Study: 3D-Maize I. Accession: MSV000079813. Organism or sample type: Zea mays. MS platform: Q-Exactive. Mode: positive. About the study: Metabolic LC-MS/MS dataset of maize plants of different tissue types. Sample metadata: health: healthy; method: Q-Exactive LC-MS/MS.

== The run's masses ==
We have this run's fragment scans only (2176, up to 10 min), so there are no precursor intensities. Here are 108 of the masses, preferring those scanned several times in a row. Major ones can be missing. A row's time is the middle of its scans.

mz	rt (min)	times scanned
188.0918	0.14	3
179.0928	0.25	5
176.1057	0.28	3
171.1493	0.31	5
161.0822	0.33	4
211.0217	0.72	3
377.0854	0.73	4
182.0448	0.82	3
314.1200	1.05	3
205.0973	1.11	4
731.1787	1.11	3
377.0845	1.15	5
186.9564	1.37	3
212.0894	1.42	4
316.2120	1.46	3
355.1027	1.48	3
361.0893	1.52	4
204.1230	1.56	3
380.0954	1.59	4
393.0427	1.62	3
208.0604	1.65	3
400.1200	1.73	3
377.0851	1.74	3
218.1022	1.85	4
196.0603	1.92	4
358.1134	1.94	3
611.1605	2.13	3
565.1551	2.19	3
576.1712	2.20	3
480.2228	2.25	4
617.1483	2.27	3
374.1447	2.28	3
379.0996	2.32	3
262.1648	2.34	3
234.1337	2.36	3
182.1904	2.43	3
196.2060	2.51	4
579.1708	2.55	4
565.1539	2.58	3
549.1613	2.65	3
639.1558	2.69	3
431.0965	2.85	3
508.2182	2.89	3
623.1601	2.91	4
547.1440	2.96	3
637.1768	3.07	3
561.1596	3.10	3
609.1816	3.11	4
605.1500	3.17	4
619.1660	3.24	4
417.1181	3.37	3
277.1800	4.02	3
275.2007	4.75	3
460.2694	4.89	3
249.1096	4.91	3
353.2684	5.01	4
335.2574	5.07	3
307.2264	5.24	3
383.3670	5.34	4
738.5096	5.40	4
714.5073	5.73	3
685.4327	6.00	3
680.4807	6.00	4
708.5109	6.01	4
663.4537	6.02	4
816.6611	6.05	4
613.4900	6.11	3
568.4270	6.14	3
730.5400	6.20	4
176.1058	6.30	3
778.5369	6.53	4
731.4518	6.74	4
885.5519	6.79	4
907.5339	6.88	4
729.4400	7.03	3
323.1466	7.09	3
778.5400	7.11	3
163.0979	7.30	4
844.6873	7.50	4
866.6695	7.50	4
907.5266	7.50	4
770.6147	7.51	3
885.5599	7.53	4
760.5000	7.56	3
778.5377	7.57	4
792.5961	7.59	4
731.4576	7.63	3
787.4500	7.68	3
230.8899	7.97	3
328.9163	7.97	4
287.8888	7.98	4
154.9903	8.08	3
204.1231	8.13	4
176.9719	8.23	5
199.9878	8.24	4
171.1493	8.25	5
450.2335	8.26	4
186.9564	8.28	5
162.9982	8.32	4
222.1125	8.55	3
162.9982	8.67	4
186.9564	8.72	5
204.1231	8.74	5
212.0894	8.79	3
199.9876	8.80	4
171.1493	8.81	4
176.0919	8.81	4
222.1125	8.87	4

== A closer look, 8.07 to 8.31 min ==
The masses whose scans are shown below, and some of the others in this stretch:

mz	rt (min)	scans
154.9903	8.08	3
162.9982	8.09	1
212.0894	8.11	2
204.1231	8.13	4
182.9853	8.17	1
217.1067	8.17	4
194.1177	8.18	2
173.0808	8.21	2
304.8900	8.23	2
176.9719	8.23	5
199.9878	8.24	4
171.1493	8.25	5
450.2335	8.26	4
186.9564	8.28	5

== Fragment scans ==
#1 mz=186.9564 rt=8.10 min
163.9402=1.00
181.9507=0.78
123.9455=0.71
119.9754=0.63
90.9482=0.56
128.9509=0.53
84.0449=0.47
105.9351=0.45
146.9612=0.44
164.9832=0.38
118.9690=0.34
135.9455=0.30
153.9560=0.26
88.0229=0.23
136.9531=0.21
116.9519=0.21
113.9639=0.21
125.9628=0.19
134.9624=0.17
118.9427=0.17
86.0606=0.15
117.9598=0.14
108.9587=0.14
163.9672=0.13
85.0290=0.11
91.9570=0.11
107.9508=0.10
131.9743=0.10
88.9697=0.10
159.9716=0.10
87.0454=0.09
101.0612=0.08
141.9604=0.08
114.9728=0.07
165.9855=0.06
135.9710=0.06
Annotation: Likely inorganic or metal-containing ion.

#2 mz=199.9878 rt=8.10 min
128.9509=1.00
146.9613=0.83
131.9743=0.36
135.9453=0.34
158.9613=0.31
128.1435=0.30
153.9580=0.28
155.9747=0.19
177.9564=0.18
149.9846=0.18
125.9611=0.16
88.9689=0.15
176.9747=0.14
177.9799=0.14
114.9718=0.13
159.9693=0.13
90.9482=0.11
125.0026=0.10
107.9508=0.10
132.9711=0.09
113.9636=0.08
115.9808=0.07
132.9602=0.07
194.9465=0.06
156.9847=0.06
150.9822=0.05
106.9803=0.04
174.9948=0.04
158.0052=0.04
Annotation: Likely inorganic or metal-containing ion.

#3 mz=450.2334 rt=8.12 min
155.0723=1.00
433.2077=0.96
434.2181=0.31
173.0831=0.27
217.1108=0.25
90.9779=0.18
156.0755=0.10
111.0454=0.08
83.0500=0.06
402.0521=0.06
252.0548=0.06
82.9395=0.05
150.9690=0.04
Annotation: Tentative composition C20H36NO10+. This scan alone may not settle the call.
Peak formulas, by exact mass: m/z 433.2077 C20H33O10+ (loss of NH3); m/z 217.1108 C13H15NO2+•; m/z 173.0831 C11H11NO+•; m/z 155.0723 C11H9N+•; m/z 83.0500 C5H7O+

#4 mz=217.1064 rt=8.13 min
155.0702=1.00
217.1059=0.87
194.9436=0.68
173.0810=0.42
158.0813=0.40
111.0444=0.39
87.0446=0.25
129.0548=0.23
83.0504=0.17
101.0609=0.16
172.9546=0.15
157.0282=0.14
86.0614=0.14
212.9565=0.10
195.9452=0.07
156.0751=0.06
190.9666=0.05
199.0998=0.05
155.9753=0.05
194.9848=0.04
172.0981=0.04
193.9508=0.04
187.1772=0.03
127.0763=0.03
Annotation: Low-mass fragments fit 129.0548 C6H9O3+, 111.0444 C6H7O2+, 87.0446 C4H7O2+.

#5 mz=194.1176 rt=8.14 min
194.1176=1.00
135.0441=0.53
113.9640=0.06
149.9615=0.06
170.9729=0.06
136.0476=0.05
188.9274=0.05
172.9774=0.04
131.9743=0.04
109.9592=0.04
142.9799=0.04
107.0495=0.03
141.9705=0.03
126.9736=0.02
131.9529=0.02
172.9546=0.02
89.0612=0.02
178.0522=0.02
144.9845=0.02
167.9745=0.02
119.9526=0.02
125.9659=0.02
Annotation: Composition C11H16NO2+; not identified further. This scan alone may not settle the call.
Peak formulas, by exact mass: m/z 194.1176 C11H16NO2+ (precursor); m/z 135.0441 C8H7O2+ (loss of C3H9N); m/z 107.0495 C7H7O+ (loss of C4H9NO)

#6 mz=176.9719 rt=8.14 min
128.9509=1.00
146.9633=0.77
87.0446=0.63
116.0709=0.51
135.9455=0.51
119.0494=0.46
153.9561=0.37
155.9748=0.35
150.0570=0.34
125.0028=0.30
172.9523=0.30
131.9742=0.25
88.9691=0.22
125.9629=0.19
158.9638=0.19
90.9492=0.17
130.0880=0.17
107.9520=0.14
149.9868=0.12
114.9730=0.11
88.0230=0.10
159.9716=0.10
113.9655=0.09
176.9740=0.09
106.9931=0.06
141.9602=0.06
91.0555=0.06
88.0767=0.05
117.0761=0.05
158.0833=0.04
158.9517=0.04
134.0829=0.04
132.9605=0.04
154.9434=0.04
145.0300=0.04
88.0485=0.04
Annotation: Tentative composition CH7O6P2+. This scan alone may not settle the call. Much of the strong signal is not assigned to this ion.

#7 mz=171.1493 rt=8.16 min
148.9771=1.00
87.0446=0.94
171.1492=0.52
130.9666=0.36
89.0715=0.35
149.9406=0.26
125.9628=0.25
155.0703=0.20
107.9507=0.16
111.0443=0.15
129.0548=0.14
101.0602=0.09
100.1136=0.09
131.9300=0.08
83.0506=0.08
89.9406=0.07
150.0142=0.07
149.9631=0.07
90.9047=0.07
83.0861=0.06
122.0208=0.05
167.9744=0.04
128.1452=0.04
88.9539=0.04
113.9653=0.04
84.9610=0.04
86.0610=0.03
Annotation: Tentative composition C9H19N2O+. The call may need more than this one scan. Much of the strong signal is not assigned to this ion.

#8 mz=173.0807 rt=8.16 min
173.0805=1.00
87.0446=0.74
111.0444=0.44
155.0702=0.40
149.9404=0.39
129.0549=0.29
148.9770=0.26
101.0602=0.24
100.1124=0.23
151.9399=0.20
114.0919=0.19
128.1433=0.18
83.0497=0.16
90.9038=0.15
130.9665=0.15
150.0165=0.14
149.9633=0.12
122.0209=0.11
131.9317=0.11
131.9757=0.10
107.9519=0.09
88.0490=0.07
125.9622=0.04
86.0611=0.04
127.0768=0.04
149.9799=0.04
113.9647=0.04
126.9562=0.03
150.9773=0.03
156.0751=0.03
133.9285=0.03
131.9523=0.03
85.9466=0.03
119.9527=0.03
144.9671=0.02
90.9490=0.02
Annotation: Composition C8H13O4+; not identified further.

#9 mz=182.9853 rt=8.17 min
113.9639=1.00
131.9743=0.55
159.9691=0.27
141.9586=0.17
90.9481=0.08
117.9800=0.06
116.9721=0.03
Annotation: Likely inorganic or metal-containing ion.

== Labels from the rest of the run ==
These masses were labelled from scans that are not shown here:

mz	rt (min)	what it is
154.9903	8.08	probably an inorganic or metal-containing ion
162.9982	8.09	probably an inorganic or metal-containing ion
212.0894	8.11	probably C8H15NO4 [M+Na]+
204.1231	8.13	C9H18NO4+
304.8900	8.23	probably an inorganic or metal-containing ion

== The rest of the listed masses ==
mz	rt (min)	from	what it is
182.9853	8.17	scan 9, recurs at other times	probably an inorganic or metal-containing ion (perhaps background, or a peak's tail)
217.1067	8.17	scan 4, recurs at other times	no label (perhaps background, or a peak's tail)
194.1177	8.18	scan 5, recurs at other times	probably C11H16NO2+ (perhaps background, or a peak's tail)
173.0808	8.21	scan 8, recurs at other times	probably C8H13O4+ (perhaps background, or a peak's tail)
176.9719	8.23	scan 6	tentatively CH7O6P2+ (the spectrum may be mixed)
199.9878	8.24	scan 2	probably an inorganic or metal-containing ion
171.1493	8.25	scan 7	tentatively C9H19N2O+ (the spectrum may be mixed)
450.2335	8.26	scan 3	tentatively C20H36NO10+
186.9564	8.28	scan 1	probably an inorganic or metal-containing ion